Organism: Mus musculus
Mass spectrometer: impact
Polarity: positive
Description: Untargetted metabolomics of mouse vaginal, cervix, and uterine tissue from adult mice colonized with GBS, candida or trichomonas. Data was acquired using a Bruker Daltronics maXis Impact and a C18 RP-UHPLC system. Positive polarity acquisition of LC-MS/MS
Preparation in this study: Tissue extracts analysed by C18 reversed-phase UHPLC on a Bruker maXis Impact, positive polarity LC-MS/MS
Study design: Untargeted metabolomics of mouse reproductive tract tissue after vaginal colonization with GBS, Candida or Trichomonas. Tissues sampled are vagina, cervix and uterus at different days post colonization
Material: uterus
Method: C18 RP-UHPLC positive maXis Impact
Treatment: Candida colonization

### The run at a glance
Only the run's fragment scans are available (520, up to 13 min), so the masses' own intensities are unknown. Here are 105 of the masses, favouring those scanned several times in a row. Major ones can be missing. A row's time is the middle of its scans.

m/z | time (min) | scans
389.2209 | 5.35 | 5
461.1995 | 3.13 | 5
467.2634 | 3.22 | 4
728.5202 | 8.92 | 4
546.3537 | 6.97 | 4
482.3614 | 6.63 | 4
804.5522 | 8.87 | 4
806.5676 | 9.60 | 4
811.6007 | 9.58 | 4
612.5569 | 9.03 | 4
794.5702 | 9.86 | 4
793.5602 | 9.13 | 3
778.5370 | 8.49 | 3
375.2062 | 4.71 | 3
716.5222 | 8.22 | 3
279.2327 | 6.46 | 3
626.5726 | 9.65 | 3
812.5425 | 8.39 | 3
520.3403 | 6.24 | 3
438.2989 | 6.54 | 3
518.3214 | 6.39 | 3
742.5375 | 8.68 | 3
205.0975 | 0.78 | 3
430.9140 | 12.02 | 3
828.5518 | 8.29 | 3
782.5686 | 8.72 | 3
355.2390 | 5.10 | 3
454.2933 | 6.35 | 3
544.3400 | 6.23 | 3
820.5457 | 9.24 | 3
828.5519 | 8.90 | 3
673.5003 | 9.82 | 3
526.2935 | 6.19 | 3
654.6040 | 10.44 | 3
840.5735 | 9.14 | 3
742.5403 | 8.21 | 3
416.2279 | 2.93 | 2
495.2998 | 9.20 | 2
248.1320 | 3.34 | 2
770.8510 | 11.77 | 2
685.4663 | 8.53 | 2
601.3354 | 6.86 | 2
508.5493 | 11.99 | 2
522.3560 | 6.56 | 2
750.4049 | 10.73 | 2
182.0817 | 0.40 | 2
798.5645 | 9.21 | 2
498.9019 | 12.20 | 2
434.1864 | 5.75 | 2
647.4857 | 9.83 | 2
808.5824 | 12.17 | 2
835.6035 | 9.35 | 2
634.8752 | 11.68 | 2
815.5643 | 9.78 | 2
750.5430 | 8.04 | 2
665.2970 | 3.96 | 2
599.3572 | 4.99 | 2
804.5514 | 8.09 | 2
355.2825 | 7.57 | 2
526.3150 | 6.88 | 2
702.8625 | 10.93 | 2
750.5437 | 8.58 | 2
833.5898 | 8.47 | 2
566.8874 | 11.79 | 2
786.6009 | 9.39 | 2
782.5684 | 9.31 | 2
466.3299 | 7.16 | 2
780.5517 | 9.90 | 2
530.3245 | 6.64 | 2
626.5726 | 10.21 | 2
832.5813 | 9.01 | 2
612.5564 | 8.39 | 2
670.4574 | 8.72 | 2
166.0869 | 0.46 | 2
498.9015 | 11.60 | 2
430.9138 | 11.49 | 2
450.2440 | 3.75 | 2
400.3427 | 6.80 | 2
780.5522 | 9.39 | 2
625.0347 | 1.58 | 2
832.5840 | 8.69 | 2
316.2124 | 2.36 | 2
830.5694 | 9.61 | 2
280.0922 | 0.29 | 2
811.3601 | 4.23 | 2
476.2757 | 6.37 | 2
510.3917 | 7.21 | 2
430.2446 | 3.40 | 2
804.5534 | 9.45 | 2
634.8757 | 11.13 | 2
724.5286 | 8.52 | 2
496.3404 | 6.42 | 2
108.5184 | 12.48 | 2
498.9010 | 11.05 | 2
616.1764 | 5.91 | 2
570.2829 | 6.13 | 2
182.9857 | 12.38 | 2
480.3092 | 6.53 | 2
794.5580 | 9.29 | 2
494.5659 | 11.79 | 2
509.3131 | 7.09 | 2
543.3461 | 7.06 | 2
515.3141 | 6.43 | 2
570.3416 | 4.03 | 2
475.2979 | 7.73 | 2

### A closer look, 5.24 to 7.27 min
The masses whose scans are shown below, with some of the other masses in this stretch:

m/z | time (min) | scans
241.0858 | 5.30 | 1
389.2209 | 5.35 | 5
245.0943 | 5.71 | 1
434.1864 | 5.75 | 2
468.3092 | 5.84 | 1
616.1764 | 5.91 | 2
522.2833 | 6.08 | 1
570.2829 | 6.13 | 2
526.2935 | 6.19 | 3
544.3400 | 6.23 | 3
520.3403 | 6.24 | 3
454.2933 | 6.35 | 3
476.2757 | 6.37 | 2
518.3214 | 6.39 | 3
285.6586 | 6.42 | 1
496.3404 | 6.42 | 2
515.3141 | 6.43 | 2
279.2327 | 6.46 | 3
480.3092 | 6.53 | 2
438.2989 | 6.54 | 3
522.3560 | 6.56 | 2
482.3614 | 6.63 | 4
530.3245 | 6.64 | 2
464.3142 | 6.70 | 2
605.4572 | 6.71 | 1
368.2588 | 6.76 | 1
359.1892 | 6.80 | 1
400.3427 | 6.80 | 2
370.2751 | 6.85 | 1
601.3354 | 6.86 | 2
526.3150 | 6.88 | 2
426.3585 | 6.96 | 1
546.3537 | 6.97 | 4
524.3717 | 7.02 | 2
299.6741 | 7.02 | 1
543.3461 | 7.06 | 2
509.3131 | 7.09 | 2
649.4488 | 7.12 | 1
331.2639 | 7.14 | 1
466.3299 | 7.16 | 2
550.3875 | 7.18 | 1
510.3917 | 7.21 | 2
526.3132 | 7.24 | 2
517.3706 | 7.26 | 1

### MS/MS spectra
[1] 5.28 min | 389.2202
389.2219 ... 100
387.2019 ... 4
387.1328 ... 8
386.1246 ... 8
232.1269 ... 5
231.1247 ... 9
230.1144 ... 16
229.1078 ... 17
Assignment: Tentative composition C23H30N2NaO2+. This scan alone may not settle the call.

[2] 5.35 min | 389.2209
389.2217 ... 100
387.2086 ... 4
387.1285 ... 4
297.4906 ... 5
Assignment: Tentative composition C21H25N8+. This scan alone may not settle the call.

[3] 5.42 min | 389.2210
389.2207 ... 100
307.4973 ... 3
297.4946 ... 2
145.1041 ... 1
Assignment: Tentative composition C23H30N2NaO2+. This scan alone may not settle the call.

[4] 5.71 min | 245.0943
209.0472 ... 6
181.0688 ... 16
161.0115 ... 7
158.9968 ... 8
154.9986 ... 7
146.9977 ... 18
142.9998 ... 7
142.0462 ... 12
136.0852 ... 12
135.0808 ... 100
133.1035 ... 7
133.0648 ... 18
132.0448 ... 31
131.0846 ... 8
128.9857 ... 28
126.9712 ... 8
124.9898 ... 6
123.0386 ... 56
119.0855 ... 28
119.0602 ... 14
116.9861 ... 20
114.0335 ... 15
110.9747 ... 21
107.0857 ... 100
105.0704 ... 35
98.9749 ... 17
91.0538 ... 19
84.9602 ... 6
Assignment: Small ions: 135.0808 C9H11O+, 119.0855 C9H11+, 107.0857 C8H11+, 105.0704 C8H9+, 91.0538 C7H7+. Often a marker: 91.0538 (benzyl or tropylium); isomers are possible. No formula scored well. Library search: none.

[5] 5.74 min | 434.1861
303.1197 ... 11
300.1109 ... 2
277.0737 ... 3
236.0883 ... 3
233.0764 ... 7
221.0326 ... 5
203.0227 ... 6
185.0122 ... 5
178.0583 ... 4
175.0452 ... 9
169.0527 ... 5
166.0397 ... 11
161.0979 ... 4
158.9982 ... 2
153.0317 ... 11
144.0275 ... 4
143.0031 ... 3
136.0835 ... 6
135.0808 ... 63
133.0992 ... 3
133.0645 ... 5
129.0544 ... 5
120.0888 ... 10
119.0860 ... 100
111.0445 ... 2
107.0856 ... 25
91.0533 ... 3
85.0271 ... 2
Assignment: Small ions: 135.0808 C9H11O+, 119.0860 C9H11+, 107.0856 C8H11+. No formula scored well. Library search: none.

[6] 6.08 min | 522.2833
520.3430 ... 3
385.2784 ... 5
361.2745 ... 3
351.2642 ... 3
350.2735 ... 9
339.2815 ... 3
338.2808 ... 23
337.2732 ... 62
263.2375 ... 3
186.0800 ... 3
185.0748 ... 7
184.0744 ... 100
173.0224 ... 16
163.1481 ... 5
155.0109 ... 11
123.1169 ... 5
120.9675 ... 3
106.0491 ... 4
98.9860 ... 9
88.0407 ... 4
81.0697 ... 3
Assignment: Tentatively the lipid LPS 18:2 (C24H44NO9P, [M+H]+).
Peak formulas, by exact mass:
123.1169: C9H15+
155.0109: C3H8O5P+
163.1481: C12H19+
173.0224: C3H10O6P+
337.2732: C21H37O3+ loss of C3H8NO6P

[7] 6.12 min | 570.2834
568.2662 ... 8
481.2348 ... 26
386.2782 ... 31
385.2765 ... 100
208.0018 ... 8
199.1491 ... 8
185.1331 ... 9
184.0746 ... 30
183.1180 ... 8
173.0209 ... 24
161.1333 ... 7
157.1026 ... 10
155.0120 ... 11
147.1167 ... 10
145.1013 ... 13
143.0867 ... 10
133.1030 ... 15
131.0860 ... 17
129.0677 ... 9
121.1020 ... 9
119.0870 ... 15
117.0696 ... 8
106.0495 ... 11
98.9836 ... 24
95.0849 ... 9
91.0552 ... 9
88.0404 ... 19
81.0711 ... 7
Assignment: Likely the lipid LPS 22:6 (C28H44NO9P, [M+H]+).
Peak formulas, by exact mass:
88.0404: C3H6NO2+
91.0552: C7H7+
95.0849: C7H11+
98.9836: H4O4P+
106.0495: C3H8NO3+
117.0696: C9H9+
121.1020: C9H13+
131.0860: C10H11+
143.0867: C11H11+
145.1013: C11H13+
147.1167: C11H15+
157.1026: C12H13+
161.1333: C12H17+
173.0209: C3H10O6P+
183.1180: C14H15+
185.1331: C14H17+
199.1491: C15H19+
208.0018: C5H7NO6P+
385.2765: C25H37O3+ loss of C3H8NO6P
481.2348: C25H38O7P+ loss of C3H7NO2

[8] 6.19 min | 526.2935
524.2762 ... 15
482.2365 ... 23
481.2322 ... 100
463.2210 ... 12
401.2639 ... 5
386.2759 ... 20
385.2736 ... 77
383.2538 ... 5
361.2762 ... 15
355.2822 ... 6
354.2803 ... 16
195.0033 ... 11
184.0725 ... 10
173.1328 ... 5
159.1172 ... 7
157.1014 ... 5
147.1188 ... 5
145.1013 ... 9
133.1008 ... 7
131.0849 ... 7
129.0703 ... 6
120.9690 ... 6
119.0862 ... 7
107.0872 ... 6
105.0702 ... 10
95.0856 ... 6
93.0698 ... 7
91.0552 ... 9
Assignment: Tentative composition C27H45NO7P+.

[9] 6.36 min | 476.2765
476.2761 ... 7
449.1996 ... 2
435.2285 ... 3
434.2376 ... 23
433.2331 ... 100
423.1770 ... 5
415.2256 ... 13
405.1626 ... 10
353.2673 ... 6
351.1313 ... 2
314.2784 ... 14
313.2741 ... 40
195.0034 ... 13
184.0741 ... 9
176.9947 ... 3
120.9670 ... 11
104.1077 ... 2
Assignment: Likely the lipid LPE 16:0 (C21H44NO7P, [M+Na]+).
Peak formulas, by exact mass:
195.0034: C3H9NaO6P+
313.2741: C19H37O3+ loss of C2H7NNaO4P
353.2673: C19H38NaO4+ loss of C2H6NO3P
433.2331: C19H39NaO7P+ loss of C2H5N
476.2761: C21H44NNaO7P+ precursor

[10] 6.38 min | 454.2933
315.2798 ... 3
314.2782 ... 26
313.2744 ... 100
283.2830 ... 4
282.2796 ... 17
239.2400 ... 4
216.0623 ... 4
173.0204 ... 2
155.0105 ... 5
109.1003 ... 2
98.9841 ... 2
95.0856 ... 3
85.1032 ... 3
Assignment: Elutes with scan 9, and the two masses fit one molecule, C21H44NO7P, as [M+Na]+ there and [M+H]+ here. lysophosphatidylethanolamine; LPE 16:0; C21H44NO7P; [M+H]+.
Peak formulas, by exact mass:
155.0105: C3H8O5P+
282.2796: C18H36NO+ loss of C3H9O6P
313.2744: C19H37O3+ loss of C2H8NO4P

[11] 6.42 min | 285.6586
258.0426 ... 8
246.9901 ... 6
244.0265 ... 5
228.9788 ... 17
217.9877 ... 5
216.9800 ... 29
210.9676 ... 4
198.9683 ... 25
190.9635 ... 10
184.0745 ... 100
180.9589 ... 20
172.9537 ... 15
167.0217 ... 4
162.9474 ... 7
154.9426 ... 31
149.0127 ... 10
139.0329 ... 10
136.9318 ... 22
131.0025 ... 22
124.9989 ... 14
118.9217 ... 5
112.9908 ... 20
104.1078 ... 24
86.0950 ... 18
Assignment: Likely inorganic or metal-containing ion. This scan alone may not settle the call.

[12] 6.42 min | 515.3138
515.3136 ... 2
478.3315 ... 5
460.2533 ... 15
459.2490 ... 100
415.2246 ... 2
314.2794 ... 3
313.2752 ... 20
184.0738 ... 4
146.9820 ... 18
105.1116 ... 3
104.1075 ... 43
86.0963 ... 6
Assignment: Small ions: 104.1075 C5H14NO+, 86.0963 C5H12N+. Often a marker: 104.1075 (choline); isomers are possible. No formula scored well. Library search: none.

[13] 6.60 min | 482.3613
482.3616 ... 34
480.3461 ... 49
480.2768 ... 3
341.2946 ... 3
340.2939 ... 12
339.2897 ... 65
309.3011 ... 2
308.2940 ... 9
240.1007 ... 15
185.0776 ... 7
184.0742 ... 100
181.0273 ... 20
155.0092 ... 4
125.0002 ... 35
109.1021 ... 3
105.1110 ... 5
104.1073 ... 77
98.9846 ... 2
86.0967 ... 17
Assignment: Likely the lipid LPC O-16:0 (C24H52NO6P, [M+H]+).
Peak formulas, by exact mass:
86.0967: C5H12N+
104.1073: C5H14NO+
125.0002: C2H6O4P+
181.0273: C5H10O5P+
240.1007: C8H19NO5P+
339.2897: C21H39O3+
482.3616: C24H53NO6P+ precursor

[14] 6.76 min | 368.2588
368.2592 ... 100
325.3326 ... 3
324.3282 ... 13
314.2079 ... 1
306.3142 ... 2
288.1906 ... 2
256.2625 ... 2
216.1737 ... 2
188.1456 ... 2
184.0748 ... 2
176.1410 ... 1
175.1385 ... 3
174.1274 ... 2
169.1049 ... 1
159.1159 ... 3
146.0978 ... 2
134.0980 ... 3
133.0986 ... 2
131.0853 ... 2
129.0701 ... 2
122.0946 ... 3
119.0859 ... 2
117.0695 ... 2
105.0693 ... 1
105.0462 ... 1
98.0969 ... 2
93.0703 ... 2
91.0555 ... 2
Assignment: Tentative composition C24H34NO2+.

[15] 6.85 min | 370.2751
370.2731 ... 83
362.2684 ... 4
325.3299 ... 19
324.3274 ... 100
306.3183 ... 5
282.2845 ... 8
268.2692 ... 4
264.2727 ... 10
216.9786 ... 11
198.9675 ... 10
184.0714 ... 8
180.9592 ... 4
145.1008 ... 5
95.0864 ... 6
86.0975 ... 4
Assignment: Tentative composition C24H36NO2+. This scan alone may not settle the call. Some main peaks are unassigned, so the spectrum may be mixed.

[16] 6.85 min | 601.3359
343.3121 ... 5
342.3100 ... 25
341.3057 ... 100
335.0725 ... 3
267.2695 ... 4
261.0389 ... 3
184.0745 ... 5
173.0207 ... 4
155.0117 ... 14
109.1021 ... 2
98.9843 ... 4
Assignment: Likely the lipid LPI 18:0 (C27H53O12P, [M+H]+).
Peak formulas, by exact mass:
98.9843: H4O4P+
155.0117: C3H8O5P+
341.3057: C21H41O3+

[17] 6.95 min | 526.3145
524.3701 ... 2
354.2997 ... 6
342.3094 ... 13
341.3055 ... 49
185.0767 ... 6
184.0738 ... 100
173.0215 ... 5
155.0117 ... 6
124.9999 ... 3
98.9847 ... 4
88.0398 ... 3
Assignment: Tentatively the lipid LPS 18:0 (C24H48NO9P, [M+H]+).
Peak formulas, by exact mass:
155.0117: C3H8O5P+
173.0215: C3H10O6P+
341.3055: C21H41O3+ loss of C3H8NO6P
354.2997: C21H40NO3+ loss of C3H9O6P

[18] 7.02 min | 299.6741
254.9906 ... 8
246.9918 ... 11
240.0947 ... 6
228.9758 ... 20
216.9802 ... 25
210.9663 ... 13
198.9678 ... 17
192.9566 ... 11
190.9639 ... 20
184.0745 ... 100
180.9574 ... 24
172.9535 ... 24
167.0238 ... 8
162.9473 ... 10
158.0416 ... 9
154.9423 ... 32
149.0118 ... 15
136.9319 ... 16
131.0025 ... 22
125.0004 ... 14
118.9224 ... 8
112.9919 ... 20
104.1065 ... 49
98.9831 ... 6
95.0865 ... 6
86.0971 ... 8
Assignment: Small ions: 95.0865 C7H11+, 86.0971 C5H12N+. No formula scored well. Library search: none.

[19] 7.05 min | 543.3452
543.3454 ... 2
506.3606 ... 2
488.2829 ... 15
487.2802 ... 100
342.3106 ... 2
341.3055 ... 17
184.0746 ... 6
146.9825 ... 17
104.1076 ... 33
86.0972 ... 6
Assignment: Small ions: 104.1076 C5H14NO+, 86.0972 C5H12N+. Often a marker: 104.1076 (choline); isomers are possible. No formula scored well. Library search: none.

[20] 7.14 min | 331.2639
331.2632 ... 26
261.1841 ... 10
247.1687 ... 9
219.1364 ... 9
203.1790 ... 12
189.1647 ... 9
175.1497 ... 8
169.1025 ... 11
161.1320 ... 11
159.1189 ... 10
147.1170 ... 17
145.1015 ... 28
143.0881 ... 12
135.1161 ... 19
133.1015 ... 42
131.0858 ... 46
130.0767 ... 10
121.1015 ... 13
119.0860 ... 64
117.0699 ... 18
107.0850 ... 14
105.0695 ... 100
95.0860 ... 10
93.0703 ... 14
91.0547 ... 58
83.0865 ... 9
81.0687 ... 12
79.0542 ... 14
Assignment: C22H35O2+; most likely C22H34O2 as [M+H]+. No structure assigned.
Peak formulas, by exact mass:
79.0542: C6H7+
83.0865: C6H11+
91.0547: C7H7+
93.0703: C7H9+
95.0860: C7H11+
105.0695: C8H9+
107.0850: C8H11+
117.0699: C9H9+
119.0860: C9H11+
121.1015: C9H13+
131.0858: C10H11+
133.1015: C10H13+ loss of C12H22O2
145.1015: C11H13+ loss of C11H22O2
147.1170: C11H15+ loss of C11H20O2
161.1320: C12H17+ loss of C10H18O2
169.1025: C13H13+
189.1647: C14H21+ loss of C8H14O2
203.1790: C15H23+ loss of C7H12O2
331.2632: C22H35O2+ precursor

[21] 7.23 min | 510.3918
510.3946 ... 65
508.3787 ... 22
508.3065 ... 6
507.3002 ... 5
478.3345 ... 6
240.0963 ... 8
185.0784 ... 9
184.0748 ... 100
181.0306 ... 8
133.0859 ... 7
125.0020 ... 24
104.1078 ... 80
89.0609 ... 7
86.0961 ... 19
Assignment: Likely the lipid LPC O-18:0 (C26H56NO6P, [M+H]+).
Peak formulas, by exact mass:
86.0961: C5H12N+
104.1078: C5H14NO+
510.3946: C26H57NO6P+ precursor

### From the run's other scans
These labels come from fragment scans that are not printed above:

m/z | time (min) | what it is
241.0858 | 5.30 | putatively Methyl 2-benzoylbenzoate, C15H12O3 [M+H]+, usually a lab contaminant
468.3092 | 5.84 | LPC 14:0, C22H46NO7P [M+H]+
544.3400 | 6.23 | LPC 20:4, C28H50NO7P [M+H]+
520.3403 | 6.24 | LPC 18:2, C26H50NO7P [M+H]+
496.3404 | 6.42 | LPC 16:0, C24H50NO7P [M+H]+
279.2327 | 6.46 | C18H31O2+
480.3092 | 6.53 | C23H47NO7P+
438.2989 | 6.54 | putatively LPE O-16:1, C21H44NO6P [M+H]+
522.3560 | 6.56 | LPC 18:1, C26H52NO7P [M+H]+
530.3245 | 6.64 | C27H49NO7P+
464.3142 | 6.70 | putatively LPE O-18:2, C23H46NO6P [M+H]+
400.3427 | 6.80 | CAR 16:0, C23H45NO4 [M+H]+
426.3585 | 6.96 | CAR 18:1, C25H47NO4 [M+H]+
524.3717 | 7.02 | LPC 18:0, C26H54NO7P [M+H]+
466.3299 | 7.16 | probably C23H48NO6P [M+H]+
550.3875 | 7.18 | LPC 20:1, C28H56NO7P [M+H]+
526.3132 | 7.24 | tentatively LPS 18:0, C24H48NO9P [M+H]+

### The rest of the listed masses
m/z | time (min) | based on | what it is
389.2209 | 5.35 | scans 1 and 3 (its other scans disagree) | tentatively C23H30N2NaO2+
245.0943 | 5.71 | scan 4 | unlabelled
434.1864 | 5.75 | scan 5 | unlabelled
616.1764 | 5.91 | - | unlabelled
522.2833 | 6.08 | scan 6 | tentatively LPS 18:2, C24H44NO9P [M+H]+
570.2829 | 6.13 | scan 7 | likely LPS 22:6, C28H44NO9P [M+H]+
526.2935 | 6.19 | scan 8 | tentatively C27H45NO7P+
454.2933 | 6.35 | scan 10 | LPE 16:0, C21H44NO7P [M+H]+
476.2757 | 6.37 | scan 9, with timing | probably [M+Na]+ of the molecule that gives 454.2933 (LPE 16:0)
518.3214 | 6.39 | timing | probably [M+Na]+ of the molecule that gives 496.3404 (LPC 16:0)
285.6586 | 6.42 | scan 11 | probably an inorganic or metal-containing ion
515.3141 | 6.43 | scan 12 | unlabelled
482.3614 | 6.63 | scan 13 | likely LPC O-16:0, C24H52NO6P [M+H]+
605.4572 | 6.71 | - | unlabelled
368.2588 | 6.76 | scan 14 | tentatively C24H34NO2+
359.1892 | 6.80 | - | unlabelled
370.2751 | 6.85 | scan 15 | tentatively C24H36NO2+ (the spectrum may be mixed)
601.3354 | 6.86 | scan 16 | likely LPI 18:0, C27H53O12P [M+H]+
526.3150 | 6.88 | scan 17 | tentatively LPS 18:0, C24H48NO9P [M+H]+
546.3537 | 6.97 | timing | probably [M+Na]+ of the molecule that gives 524.3717 (LPC 18:0)
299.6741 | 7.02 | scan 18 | unlabelled
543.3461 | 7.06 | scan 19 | unlabelled
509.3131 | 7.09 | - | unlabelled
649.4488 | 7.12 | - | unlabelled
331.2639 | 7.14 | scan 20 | probably C22H34O2 [M+H]+
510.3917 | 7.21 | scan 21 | likely LPC O-18:0, C26H56NO6P [M+H]+
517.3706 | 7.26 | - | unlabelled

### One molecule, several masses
- At 6.35 min, 2 masses probably come from one molecule, LPE 16:0 (C21H44NO7P): 454.2933 [M+H]+ and 476.2757 [M+Na]+.
- At 6.42 min, 2 masses probably come from one molecule, LPC 16:0 (C24H50NO7P): 496.3404 [M+H]+ and 518.3214 [M+Na]+.
- At 7.02 min, 2 masses probably come from one molecule, LPC 18:0 (C26H54NO7P): 524.3717 [M+H]+ and 546.3537 [M+Na]+.